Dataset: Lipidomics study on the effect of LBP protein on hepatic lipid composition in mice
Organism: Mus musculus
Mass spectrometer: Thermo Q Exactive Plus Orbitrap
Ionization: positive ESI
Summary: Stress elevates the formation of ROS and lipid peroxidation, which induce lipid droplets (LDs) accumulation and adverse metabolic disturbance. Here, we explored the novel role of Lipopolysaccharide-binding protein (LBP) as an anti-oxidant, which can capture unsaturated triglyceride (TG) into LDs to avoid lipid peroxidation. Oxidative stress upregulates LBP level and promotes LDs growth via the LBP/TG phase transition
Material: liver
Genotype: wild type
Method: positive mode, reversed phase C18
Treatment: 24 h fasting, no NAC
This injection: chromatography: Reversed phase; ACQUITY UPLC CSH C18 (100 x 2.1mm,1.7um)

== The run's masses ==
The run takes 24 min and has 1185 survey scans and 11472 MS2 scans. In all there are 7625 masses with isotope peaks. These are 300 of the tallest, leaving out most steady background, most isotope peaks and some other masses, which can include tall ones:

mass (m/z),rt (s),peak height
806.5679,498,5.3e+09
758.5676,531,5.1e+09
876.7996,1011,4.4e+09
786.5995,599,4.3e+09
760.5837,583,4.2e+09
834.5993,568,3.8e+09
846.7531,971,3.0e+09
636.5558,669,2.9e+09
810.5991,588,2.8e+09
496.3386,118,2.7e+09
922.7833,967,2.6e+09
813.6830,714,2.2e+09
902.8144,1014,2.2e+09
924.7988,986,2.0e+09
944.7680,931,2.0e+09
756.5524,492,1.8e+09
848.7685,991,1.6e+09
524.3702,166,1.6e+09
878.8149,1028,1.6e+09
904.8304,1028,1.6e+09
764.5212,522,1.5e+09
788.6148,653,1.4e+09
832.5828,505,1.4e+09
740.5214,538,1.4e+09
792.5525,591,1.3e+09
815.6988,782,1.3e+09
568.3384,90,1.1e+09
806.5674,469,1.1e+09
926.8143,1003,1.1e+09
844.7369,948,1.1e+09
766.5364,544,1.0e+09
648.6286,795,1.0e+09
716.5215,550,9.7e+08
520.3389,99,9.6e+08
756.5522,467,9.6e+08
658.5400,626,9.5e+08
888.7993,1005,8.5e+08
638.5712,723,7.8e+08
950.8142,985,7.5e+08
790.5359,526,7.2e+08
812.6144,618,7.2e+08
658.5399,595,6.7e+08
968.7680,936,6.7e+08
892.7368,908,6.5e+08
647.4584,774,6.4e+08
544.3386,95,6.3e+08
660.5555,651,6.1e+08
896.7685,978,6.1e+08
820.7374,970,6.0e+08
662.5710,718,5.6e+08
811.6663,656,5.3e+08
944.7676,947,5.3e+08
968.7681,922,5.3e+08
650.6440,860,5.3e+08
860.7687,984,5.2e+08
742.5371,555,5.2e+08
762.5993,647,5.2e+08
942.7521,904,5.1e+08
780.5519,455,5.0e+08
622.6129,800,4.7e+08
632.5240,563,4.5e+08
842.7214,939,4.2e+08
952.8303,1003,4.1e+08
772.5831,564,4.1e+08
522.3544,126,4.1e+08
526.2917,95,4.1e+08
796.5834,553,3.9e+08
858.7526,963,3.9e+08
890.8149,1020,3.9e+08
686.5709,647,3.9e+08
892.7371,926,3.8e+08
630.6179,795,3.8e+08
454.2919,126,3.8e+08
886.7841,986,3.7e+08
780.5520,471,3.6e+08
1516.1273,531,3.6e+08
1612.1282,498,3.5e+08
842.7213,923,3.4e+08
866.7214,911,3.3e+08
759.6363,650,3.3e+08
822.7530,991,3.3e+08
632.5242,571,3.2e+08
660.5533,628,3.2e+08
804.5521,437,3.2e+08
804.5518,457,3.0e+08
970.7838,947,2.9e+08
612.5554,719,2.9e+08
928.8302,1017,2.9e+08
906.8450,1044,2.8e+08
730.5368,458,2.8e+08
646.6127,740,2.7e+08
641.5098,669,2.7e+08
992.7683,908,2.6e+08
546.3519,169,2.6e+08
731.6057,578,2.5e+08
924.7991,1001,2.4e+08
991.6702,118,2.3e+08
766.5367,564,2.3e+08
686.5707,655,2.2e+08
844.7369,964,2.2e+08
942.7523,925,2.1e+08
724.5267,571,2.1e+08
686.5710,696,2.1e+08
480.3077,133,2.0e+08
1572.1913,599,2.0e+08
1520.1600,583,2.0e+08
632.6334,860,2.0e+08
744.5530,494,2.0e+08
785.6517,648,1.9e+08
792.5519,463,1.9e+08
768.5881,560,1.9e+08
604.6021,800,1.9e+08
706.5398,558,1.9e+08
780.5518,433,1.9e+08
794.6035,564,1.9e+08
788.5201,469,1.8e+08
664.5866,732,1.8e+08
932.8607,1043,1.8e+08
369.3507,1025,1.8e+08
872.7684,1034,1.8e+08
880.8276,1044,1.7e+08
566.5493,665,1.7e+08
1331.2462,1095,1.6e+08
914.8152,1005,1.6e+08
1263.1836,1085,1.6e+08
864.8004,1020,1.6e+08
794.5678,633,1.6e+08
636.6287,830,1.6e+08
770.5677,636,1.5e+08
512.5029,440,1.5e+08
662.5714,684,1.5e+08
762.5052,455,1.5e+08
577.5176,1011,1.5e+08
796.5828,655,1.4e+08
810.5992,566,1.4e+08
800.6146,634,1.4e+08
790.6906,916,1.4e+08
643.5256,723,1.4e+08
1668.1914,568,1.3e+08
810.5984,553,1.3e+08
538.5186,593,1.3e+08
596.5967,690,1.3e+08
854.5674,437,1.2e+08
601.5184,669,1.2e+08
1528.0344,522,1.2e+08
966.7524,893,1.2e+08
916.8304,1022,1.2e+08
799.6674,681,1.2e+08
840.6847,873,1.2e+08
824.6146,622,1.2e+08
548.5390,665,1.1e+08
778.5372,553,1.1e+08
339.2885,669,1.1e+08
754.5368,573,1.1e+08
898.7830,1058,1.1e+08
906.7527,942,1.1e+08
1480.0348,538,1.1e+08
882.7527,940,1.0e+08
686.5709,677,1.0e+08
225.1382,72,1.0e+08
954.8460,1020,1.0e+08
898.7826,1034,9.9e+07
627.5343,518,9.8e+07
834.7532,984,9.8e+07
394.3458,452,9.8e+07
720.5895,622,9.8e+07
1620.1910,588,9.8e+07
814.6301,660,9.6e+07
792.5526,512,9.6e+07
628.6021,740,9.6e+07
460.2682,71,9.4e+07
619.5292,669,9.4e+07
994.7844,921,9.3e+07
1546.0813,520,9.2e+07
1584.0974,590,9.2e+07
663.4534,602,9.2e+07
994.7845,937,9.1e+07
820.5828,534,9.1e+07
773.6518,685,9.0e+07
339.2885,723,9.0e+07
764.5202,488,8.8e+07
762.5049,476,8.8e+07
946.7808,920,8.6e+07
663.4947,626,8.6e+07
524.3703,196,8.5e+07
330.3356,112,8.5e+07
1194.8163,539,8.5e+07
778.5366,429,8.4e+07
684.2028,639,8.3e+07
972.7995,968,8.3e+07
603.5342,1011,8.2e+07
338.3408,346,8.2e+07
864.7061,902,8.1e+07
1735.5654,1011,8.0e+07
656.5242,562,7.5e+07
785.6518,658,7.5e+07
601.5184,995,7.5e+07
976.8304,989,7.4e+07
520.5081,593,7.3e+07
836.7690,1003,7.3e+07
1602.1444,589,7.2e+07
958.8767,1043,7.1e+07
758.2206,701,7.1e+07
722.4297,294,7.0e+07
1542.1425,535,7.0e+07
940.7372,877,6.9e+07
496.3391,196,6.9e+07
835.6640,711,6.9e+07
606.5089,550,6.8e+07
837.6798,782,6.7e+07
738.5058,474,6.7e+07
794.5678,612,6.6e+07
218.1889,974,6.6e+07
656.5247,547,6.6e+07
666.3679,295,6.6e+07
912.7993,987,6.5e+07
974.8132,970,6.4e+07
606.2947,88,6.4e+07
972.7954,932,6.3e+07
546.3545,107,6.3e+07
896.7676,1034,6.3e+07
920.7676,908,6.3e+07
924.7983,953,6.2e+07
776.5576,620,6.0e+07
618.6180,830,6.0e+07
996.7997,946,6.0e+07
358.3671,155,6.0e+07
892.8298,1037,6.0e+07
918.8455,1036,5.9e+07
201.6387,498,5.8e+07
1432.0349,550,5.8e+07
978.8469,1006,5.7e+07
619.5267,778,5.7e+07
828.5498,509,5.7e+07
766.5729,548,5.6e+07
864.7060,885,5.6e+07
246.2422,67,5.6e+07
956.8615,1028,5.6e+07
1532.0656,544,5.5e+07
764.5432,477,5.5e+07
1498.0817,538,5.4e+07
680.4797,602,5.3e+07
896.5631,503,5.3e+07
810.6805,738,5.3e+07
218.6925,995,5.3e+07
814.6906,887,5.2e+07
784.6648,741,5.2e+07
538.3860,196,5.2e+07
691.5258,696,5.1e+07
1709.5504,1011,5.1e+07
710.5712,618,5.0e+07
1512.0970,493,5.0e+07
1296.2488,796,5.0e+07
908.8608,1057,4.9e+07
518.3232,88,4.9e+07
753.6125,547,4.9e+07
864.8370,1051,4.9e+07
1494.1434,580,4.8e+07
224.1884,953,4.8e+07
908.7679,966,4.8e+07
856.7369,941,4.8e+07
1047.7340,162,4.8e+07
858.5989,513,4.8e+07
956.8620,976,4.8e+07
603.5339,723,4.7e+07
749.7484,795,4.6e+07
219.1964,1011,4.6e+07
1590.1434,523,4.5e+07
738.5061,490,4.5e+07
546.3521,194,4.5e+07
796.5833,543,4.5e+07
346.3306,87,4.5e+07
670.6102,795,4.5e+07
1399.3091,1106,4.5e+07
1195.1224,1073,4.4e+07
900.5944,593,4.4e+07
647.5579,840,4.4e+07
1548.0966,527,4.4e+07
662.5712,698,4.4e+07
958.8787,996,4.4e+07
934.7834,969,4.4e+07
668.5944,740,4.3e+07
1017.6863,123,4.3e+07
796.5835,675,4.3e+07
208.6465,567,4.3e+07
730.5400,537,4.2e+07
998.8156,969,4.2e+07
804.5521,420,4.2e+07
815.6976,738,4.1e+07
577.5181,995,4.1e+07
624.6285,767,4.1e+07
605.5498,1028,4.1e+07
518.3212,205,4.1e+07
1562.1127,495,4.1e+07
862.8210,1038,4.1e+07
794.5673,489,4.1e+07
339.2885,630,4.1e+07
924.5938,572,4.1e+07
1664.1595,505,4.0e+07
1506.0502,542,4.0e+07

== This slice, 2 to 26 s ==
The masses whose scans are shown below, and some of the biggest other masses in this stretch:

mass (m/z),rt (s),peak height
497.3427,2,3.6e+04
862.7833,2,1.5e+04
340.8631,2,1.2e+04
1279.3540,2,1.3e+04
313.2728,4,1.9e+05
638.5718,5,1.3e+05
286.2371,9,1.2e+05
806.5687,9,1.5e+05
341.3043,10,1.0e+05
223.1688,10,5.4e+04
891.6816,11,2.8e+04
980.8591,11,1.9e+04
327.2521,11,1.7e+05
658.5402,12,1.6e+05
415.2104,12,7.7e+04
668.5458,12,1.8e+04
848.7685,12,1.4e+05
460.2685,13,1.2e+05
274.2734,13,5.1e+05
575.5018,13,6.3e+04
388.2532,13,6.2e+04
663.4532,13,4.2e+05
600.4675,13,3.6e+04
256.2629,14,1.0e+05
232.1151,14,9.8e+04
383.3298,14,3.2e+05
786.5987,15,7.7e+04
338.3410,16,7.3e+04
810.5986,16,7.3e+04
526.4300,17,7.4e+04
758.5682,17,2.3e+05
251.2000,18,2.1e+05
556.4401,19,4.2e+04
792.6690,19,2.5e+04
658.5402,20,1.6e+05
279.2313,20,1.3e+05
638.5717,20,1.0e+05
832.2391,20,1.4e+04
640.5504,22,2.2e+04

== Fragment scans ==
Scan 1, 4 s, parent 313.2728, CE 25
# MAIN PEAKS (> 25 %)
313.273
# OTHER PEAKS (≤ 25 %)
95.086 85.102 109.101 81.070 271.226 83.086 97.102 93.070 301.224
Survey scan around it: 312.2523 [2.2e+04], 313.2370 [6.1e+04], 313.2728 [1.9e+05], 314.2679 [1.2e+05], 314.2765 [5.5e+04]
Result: Composition C19H37O3+; not identified further. Class: Glycerolipids.
Peak formulas, by exact mass:
  81.070 C6H9+
  83.086 C6H11+
  85.102 C6H13+
  93.070 C7H9+
  95.086 C7H11+
  97.102 C7H13+
  109.101 C8H13+
  271.226 C16H31O3+ (C3H6 lost)
  313.273 C19H37O3+ precursor

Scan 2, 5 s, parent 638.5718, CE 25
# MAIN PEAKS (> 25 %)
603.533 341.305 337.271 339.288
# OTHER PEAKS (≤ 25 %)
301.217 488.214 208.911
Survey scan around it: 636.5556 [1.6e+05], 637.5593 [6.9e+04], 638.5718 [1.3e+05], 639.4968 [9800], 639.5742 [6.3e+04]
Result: Fragments are those of a diacylglycerol. Mass fits DG 36:2, C39H72O5, as [M+NH4]+.
Peak formulas, by exact mass:
  301.217 C20H29O2+
  341.305 C21H41O3+

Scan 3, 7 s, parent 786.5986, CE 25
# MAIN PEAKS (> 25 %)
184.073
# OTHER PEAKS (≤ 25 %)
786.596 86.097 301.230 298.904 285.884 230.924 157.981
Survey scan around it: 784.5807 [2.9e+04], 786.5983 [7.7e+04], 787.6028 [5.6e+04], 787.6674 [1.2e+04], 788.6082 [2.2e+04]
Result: Lipid: PC 36:2 (C44H84NO8P, [M+H]+).
Peak formulas, by exact mass:
  86.097 C5H12N+
  184.073 C5H15NO4P+
  786.596 C44H85NO8P+ precursor

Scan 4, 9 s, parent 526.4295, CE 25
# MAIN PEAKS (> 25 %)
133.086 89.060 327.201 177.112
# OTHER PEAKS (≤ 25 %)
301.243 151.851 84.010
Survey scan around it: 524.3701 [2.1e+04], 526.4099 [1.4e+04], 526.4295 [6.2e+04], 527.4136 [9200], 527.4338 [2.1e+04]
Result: Ion C27H60NO8+, likely [M+NH4]+ of C27H56O8; structure open.
Structure candidates for C27H56O8 [M+NH4]+, most likely first:
  CCCCCCCCCCCCCOCCOCCOCCOCCOCCOCCOCCO 0.19
  CCCCCCCCCCCC(C)OCCOCCOCCOCCOCCOCCOCCO (in silico) 0.10
  other 0.71
Peak formulas, by exact mass:
  327.201 C14H31O8+

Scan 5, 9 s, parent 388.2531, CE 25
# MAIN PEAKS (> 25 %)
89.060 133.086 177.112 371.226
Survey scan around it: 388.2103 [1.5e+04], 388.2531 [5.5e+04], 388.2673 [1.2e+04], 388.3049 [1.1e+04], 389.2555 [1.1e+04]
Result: [M+NH4]+ of C16H34O9: Octaethylene glycol, OCCOCCOCCOCCOCCOCCOCCOCCO, or an isomer much like it.
Structure candidates for C16H34O9 [M+NH4]+, most likely first:
  Octaethylene glycol, OCCOCCOCCOCCOCCOCCOCCOCCO 0.46
  other 0.54
Peak formulas, by exact mass:
  89.060 C4H9O2+
  133.086 C6H13O3+
  177.112 C8H17O4+

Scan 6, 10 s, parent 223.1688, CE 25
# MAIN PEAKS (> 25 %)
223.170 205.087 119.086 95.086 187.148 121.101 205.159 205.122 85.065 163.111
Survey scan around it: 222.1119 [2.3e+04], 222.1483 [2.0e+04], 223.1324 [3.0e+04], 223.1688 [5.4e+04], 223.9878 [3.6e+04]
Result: Composition C14H23O2+; not identified further. The spectrum may be mixed.
Structure candidates for C14H22O2 [M+H]+, most likely first:
  R-cucujolide V, CC1CCCC=CCC=CCCCC(=O)O1 0.10
  3-(2-heptylcyclopropyl)-2H-furan-5-one, CCCCCCCC1CC1C1=CC(=O)OC1 0.04
  other 0.86
Peak formulas, by exact mass:
  85.065 C5H9O+
  95.086 C7H11+
  119.086 C9H11+
  121.101 C9H13+
  187.148 C14H19+ (2 H2O lost)
  205.159 C14H21O+ (H2O lost)
  223.170 C14H23O2+ precursor

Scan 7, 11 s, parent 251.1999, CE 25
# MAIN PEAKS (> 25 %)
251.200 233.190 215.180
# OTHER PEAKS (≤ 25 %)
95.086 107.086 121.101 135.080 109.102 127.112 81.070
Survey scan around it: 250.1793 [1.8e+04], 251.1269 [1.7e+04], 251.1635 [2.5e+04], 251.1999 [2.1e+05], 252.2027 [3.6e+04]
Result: Composition C16H27O2+; not identified further.
Peak formulas, by exact mass:
  81.070 C6H9+
  95.086 C7H11+
  107.086 C8H11+
  109.102 C8H13+
  121.101 C9H13+
  127.112 C8H15O+
  135.080 C9H11O+
  215.180 C16H23+ (2 H2O lost)
  233.190 C16H25O+ (H2O lost)
  251.200 C16H27O2+ precursor

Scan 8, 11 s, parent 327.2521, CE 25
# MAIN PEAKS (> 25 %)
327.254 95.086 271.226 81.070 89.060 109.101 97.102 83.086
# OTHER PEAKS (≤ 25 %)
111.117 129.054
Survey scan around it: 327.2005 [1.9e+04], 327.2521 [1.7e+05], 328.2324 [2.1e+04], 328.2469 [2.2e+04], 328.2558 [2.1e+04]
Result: Ion formula probably C19H35O4+.
Peak formulas, by exact mass:
  81.070 C6H9+
  83.086 C6H11+
  95.086 C7H11+
  97.102 C7H13+
  109.101 C8H13+
  111.117 C8H15+
  129.054 C6H9O3+
  271.226 C16H31O3+ (C3H4O lost)
  327.254 C19H35O4+ precursor

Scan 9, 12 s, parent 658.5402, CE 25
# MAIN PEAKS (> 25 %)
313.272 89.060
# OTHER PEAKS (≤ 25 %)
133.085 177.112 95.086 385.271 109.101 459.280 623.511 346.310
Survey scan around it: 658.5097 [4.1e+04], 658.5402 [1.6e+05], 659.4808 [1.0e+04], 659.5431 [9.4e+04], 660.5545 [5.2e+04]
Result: Composition C41H72NO5+; not identified further. A better scan would help confirm this.

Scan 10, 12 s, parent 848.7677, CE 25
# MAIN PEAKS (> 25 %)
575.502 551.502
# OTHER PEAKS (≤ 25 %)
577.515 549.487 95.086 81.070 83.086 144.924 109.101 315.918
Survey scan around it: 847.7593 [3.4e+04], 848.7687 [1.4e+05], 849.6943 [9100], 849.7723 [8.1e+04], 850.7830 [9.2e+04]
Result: [M+NH4]+ of TG 50:2, C53H98O6 (rule-based lipid annotation).
Peak formulas, by exact mass:
  81.070 C6H9+
  83.086 C6H11+
  95.086 C7H11+
  109.101 C8H13+
  549.487 C35H65O4+

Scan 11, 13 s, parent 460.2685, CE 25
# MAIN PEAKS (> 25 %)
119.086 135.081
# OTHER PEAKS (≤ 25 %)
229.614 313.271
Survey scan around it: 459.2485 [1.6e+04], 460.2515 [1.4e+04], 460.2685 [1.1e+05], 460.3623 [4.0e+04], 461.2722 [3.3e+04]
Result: Ion formula probably C26H38NO6+. A better scan would help confirm this.
Peak formulas, by exact mass:
  119.086 C9H11+
  135.081 C9H11O+

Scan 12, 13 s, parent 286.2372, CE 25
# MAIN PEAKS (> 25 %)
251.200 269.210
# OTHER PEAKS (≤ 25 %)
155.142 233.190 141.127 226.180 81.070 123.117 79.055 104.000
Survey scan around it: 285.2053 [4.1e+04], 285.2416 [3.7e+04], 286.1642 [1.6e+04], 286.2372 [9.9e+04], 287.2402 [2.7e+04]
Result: Composition C16H32NO3+; not identified further. A better scan would help confirm this.

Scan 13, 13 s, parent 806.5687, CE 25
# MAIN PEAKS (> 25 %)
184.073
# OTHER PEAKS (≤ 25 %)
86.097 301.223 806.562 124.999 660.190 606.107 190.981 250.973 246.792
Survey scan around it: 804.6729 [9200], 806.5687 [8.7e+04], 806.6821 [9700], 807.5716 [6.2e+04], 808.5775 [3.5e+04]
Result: phosphatidylcholine; PC 38:6; C46H80NO8P; [M+H]+.
Peak formulas, by exact mass:
  184.073 C5H15NO4P+
  806.562 C46H81NO8P+ precursor

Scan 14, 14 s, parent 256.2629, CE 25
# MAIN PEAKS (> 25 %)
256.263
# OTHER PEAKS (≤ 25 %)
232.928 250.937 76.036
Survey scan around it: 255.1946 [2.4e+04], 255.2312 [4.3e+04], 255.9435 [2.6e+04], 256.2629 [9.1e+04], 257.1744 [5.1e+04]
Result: Ion formula probably C16H34NO+.

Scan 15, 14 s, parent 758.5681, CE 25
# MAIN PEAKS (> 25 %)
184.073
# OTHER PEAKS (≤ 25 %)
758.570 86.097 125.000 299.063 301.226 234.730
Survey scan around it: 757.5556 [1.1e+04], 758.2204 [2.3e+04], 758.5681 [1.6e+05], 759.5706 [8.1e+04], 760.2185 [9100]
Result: phosphatidylcholine; PC 34:2; C42H80NO8P; [M+H]+. Sum composition; the individual chains are not resolved.
Peak formulas, by exact mass:
  184.073 C5H15NO4P+
  758.570 C42H81NO8P+ precursor

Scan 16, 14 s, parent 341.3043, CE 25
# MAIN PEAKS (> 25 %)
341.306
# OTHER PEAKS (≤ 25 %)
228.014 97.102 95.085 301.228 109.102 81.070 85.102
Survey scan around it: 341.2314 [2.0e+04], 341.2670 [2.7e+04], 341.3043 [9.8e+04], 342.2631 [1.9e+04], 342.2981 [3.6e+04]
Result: Composition C21H41O3+; not identified further. May be an in-source fragment.
Peak formulas, by exact mass:
  81.070 C6H9+
  85.102 C6H13+
  95.085 C7H11+
  97.102 C7H13+
  109.102 C8H13+
  341.306 C21H41O3+ precursor

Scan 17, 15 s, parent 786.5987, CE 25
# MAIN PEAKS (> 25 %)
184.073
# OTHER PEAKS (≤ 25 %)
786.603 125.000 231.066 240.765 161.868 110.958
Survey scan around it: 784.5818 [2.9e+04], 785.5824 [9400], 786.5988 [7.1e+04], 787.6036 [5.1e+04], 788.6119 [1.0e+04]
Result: Level 3: PC 36:2 | C44H84NO8P | [M+H]+.
Peak formulas, by exact mass:
  184.073 C5H15NO4P+
  786.603 C44H85NO8P+ precursor

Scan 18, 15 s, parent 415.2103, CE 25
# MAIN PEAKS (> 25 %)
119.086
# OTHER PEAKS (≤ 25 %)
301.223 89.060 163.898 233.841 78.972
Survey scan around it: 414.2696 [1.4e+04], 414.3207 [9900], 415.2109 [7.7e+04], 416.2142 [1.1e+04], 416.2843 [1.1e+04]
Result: Ion formula probably C24H31O6+.
Structure candidates, most likely first:
  Schizandrin, COc1cc2c(c(OC)c1OC)-c1c(cc(OC)c(OC)c1OC)CC(C)(O)C(C)C2 as [M+H-H2O]+ 0.46
  Dimethyldibenzylidene sorbitol, Cc1ccc(C2OC3COC(c4ccc(C)c(C)c4)OC3C(C(O)CO)O2)cc1C as [M+H]+ 0.05
  other 0.49
Peak formulas, by exact mass:
  119.086 C9H11+

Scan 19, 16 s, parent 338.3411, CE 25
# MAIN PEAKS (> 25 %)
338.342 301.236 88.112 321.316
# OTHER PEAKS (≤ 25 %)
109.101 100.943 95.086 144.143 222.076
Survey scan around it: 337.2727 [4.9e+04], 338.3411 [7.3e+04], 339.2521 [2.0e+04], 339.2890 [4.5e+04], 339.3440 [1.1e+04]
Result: Composition C22H44NO+; not identified further.
Peak formulas, by exact mass:
  88.112 C5H14N+
  95.086 C7H11+
  109.101 C8H13+
  321.316 C22H41O+ (NH3 lost)
  338.342 C22H44NO+ precursor

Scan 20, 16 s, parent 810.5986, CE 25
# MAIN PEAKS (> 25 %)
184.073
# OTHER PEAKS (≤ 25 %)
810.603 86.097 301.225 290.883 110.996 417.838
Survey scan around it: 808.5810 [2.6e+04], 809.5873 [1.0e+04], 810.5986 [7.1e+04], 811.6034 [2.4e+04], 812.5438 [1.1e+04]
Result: phosphatidylcholine; PC 38:4; C46H84NO8P; [M+H]+.
Peak formulas, by exact mass:
  86.097 C5H12N+
  184.073 C5H15NO4P+
  810.603 C46H85NO8P+ precursor

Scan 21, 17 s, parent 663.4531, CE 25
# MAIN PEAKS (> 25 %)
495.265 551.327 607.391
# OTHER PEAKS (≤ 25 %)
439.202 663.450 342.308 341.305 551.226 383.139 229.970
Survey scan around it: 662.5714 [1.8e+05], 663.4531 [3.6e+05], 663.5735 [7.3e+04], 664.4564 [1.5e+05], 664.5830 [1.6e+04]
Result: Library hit: Tris(2,4-di-tert-butylphenyl)phosphate; C42H63O4P; [M+H]+; CC(C)(C)c1ccc(OP(=O)(Oc2ccc(C(C)(C)C)cc2C(C)(C)C)Oc2ccc(C(C)(C)C)cc2C(C)(C)C)c(C(C)(C)C)c1.
Peak formulas, by exact mass:
  495.265 C30H40O4P+
  551.327 C34H48O4P+
  607.391 C38H56O4P+ (C4H8 lost)
  663.450 C42H64O4P+ precursor

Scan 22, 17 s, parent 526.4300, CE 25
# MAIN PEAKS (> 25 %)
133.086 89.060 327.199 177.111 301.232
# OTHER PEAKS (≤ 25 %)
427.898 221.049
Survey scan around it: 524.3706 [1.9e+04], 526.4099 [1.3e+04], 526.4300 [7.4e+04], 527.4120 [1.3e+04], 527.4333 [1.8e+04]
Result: Ion C27H60NO8+, likely [M+NH4]+ of C27H56O8; structure open. A better scan would help confirm this.
Structure candidates for C27H56O8 [M+NH4]+, most likely first:
  CCCCCCCCCCCCCOCCOCCOCCOCCOCCOCCOCCO 0.17
  CC(C)CCCCCCCCCCOCCOCCOCCOCCOCCOCCOCCO 0.03
  CCCCCCCCCCCC(C)OCCOCCOCCOCCOCCOCCOCCO (in silico) 0.03
  other 0.77

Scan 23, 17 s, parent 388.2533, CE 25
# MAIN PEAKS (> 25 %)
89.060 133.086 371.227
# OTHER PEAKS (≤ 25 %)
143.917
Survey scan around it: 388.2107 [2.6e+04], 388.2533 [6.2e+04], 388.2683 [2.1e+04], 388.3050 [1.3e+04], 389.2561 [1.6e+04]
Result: Tentatively Octaethylene glycol, OCCOCCOCCOCCOCCOCCOCCOCCO (C16H34O9, [M+NH4]+).
Structure candidates for C16H34O9 [M+NH4]+, most likely first:
  Octaethylene glycol, OCCOCCOCCOCCOCCOCCOCCOCCO 0.53
  other 0.47
Peak formulas, by exact mass:
  89.060 C4H9O2+
  133.086 C6H13O3+
  371.227 C16H35O9+ (NH3 lost)

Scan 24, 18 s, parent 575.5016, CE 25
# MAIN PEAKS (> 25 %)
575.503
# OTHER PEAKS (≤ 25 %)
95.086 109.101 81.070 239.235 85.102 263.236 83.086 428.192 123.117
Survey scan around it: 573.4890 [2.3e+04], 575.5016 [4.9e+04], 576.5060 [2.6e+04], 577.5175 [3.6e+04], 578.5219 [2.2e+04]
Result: Ion formula probably C37H67O4+.
Peak formulas, by exact mass:
  81.070 C6H9+
  83.086 C6H11+
  85.102 C6H13+
  95.086 C7H11+
  109.101 C8H13+
  123.117 C9H15+
  575.503 C37H67O4+ precursor

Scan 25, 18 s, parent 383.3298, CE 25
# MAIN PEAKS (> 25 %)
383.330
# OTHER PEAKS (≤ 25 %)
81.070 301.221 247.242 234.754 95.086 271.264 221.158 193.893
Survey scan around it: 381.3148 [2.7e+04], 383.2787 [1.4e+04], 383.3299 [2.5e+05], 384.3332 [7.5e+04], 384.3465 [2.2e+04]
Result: Composition C27H43O+; not identified further.
Structure candidates, most likely first:
  3,5-cholestadien-7-one, CC(C)CCCC(C)C1CCC2C3C(=O)C=C4C=CCCC4(C)C3CCC12C as [M+H]+ 0.23
  CC(C)CCCC(C)C1CCC2C3C(C=O)=C4C=CCCC4(C)C3CCC12C as [M+H]+ 0.09
  7-Oxocholesterol, CC(C)CCCC(C)C1CCC2C3C(=O)C=C4CC(O)CCC4(C)C3CCC12C as [M+H-H2O]+ 0.05
  other 0.63
Peak formulas, by exact mass:
  81.070 C6H9+
  95.086 C7H11+
  247.242 C18H31+
  383.330 C27H43O+ precursor

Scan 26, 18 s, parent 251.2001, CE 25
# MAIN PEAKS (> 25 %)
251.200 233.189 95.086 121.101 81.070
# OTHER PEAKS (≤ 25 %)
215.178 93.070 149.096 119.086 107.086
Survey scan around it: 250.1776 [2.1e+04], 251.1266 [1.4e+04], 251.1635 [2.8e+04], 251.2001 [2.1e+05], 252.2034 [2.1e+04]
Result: Composition C16H27O2+; not identified further.
Peak formulas, by exact mass:
  81.070 C6H9+
  93.070 C7H9+
  95.086 C7H11+
  107.086 C8H11+
  119.086 C9H11+
  121.101 C9H13+
  149.096 C10H13O+
  233.189 C16H25O+ (H2O lost)
  251.200 C16H27O2+ precursor

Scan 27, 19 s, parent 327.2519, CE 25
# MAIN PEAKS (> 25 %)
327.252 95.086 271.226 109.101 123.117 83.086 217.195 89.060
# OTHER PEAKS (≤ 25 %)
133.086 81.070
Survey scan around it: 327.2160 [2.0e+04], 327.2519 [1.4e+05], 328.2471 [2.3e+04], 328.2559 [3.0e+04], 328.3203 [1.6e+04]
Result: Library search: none. No formula scored well. Fragments with one fitting formula: 123.117 C9H15+, 109.101 C8H13+, 95.086 C7H11+, 89.060 C4H9O2+, 83.086 C6H11+, 81.070 C6H9+. Often a marker: 89.060 (polyethylene glycol unit); isomers are possible.

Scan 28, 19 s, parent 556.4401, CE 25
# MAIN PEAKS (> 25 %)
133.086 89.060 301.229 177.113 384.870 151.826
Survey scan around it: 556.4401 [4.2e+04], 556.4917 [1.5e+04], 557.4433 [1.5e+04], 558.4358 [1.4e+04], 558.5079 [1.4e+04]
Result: Tentatively Octaethylene glycol monododecyl ether, CCCCCCCCCCCCOCCOCCOCCOCCOCCOCCOCCOCCO or a related isomer (C28H58O9, [M+NH4]+). Class: Organooxygen compounds.
Structure candidates for C28H58O9 [M+NH4]+, most likely first:
  Octaethylene glycol monododecyl ether, CCCCCCCCCCCCOCCOCCOCCOCCOCCOCCOCCOCCO 0.43
  other 0.57
Peak formulas, by exact mass:
  89.060 C4H9O2+
  133.086 C6H13O3+
  177.113 C8H17O4+

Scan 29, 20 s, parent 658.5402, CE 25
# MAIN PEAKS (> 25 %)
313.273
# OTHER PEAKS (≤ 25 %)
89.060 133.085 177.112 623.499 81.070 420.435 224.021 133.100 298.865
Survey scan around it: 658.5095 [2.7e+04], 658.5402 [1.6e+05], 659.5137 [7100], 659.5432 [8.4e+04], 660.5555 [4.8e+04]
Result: Composition C41H72NO5+; not identified further.

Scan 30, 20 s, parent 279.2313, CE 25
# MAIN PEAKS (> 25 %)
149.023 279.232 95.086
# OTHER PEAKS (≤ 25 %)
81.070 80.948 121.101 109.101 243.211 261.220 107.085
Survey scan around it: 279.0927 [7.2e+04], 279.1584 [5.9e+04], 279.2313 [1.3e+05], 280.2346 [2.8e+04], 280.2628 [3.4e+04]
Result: Composition C18H31O2+; not identified further. The spectrum may be mixed.
Peak formulas, by exact mass:
  81.070 C6H9+
  95.086 C7H11+
  107.085 C8H11+
  109.101 C8H13+
  121.101 C9H13+
  243.211 C18H27+ (2 H2O lost)
  279.232 C18H31O2+ precursor

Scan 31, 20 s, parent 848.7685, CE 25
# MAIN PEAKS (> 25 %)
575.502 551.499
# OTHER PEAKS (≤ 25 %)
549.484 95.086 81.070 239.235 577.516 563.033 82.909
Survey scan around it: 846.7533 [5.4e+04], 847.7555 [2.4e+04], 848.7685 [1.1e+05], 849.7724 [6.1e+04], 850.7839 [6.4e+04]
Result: Ion formula probably C53H102NO6+.
Peak formulas, by exact mass:
  81.070 C6H9+
  95.086 C7H11+
  575.502 C37H67O4+

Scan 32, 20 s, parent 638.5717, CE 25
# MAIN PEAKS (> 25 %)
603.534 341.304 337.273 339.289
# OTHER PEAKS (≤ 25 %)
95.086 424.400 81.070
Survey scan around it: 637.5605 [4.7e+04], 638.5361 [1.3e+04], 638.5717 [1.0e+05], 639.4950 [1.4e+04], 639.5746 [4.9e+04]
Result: DG 36:2, C39H72O5, [M+NH4]+; diacylglycerol by its class-specific fragments. Only the total of carbons and double bonds is known.
Peak formulas, by exact mass:
  81.070 C6H9+
  95.086 C7H11+
  339.289 C21H39O3+
  603.534 C39H71O4+ (H2O + NH3 lost)

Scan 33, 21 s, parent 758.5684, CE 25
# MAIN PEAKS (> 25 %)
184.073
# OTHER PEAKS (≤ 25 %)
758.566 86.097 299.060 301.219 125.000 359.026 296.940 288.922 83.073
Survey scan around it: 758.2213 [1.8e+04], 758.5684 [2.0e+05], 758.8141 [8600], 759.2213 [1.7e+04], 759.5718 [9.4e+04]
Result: Level 3: PC 34:2 | C42H80NO8P | [M+H]+.
Peak formulas, by exact mass:
  184.073 C5H15NO4P+
  758.566 C42H81NO8P+ precursor

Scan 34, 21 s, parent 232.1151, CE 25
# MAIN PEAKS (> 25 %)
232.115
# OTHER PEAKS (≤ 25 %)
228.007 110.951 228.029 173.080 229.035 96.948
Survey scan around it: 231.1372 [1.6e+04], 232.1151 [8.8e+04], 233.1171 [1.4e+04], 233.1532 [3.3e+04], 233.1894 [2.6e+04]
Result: Composition C8H19NNaO5+; not identified further. Another ion of the same compound would help confirm this.

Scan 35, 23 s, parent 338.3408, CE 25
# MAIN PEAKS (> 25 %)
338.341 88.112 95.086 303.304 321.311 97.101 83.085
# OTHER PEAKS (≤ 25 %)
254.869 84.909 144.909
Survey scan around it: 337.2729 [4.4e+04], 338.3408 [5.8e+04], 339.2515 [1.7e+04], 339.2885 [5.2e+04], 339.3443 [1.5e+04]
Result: Tentatively the lipid FA 22:1 amide (C22H43NO, [M+H]+).
Peak formulas, by exact mass:
  83.085 C6H11+
  88.112 C5H14N+
  95.086 C7H11+
  97.101 C7H13+
  338.341 C22H44NO+ precursor

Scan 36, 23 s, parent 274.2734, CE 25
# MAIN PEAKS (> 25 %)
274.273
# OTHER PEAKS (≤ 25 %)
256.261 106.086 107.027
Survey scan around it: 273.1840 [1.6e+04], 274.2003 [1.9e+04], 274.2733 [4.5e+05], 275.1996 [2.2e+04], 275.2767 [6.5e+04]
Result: Composition C16H36NO2+; not identified further.

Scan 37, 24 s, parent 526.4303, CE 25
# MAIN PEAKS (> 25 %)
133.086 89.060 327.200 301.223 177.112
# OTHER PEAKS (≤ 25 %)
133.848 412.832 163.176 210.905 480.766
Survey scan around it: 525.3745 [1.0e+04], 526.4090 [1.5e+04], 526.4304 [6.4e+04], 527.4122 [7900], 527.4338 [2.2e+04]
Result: Ion C27H60NO8+, likely [M+NH4]+ of C27H56O8; structure open. A better scan would help confirm this.
Structure candidates for C27H56O8 [M+NH4]+, most likely first:
  CCCCCCCCCCCCCOCCOCCOCCOCCOCCOCCOCCO 0.17
  CC(C)CCCCCCCCCCOCCOCCOCCOCCOCCOCCOCCO 0.03
  CCCCCCCCCCCC(C)OCCOCCOCCOCCOCCOCCOCCO (in silico) 0.03
  other 0.77

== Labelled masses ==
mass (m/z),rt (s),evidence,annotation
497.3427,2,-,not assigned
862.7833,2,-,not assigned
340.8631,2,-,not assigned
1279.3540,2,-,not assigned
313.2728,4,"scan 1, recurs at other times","C19H37O3+ (perhaps background, or a peak's tail)"
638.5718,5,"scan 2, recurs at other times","DG 36:2, C39H72O5 [M+NH4]+ (perhaps background, or a peak's tail)"
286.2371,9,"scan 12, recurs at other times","probably C16H32NO3+ (perhaps background, or a peak's tail)"
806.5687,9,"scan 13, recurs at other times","PC 38:6, C46H80NO8P [M+H]+ (perhaps background, or a peak's tail)"
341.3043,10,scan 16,C21H41O3+
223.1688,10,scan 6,C14H23O2+ (the spectrum may be mixed)
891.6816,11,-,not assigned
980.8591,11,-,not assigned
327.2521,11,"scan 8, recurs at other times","tentatively C19H35O4+ (perhaps background, or a peak's tail)"
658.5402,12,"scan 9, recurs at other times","probably C41H72NO5+ (perhaps background, or a peak's tail)"
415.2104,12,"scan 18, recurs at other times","tentatively C24H31O6+ (perhaps background, or a peak's tail)"
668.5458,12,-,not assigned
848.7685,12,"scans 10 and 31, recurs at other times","TG 50:2, C53H98O6 [M+NH4]+ (perhaps background, or a peak's tail)"
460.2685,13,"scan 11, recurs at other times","tentatively C26H38NO6+ (perhaps background, or a peak's tail)"
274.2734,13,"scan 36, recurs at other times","probably C16H36NO2+ (perhaps background, or a peak's tail)"
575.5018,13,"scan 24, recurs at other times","tentatively C37H67O4+ (perhaps background, or a peak's tail)"
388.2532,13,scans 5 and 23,"Octaethylene glycol or an isomer, C16H34O9 [M+NH4]+, usually a lab contaminant"
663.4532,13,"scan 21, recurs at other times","putatively Tris(2,4-di-tert-butylphenyl)phosphate, C42H63O4P [M+H]+, usually a lab contaminant (perhaps background, or a peak's tail)"
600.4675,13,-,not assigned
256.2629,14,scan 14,tentatively C16H34NO+
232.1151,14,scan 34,probably C8H19NNaO5+
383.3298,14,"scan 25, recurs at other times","C27H43O+ (perhaps background, or a peak's tail)"
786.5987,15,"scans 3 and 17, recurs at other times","PC 36:2, C44H84NO8P [M+H]+ (perhaps background, or a peak's tail)"
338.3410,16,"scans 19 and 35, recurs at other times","tentatively FA 22:1 amide, C22H43NO [M+H]+, usually a lab contaminant (perhaps background, or a peak's tail)"
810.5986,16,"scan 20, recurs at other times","PC 38:4, C46H84NO8P [M+H]+ (perhaps background, or a peak's tail)"
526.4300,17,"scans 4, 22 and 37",probably C27H56O8 [M+NH4]+
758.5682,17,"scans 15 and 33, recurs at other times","PC 34:2, C42H80NO8P [M+H]+ (perhaps background, or a peak's tail)"
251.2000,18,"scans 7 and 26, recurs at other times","C16H27O2+ (perhaps background, or a peak's tail)"
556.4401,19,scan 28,"tentatively Octaethylene glycol monododecyl ether or an isomer, C28H58O9 [M+NH4]+, usually a lab contaminant"
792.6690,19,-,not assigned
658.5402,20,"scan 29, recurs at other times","probably C41H72NO5+ (perhaps background, or a peak's tail)"
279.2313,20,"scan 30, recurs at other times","C18H31O2+ (the spectrum may be mixed) (perhaps background, or a peak's tail)"
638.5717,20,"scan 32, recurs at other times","DG 36:2, C39H72O5 [M+NH4]+ (perhaps background, or a peak's tail)"
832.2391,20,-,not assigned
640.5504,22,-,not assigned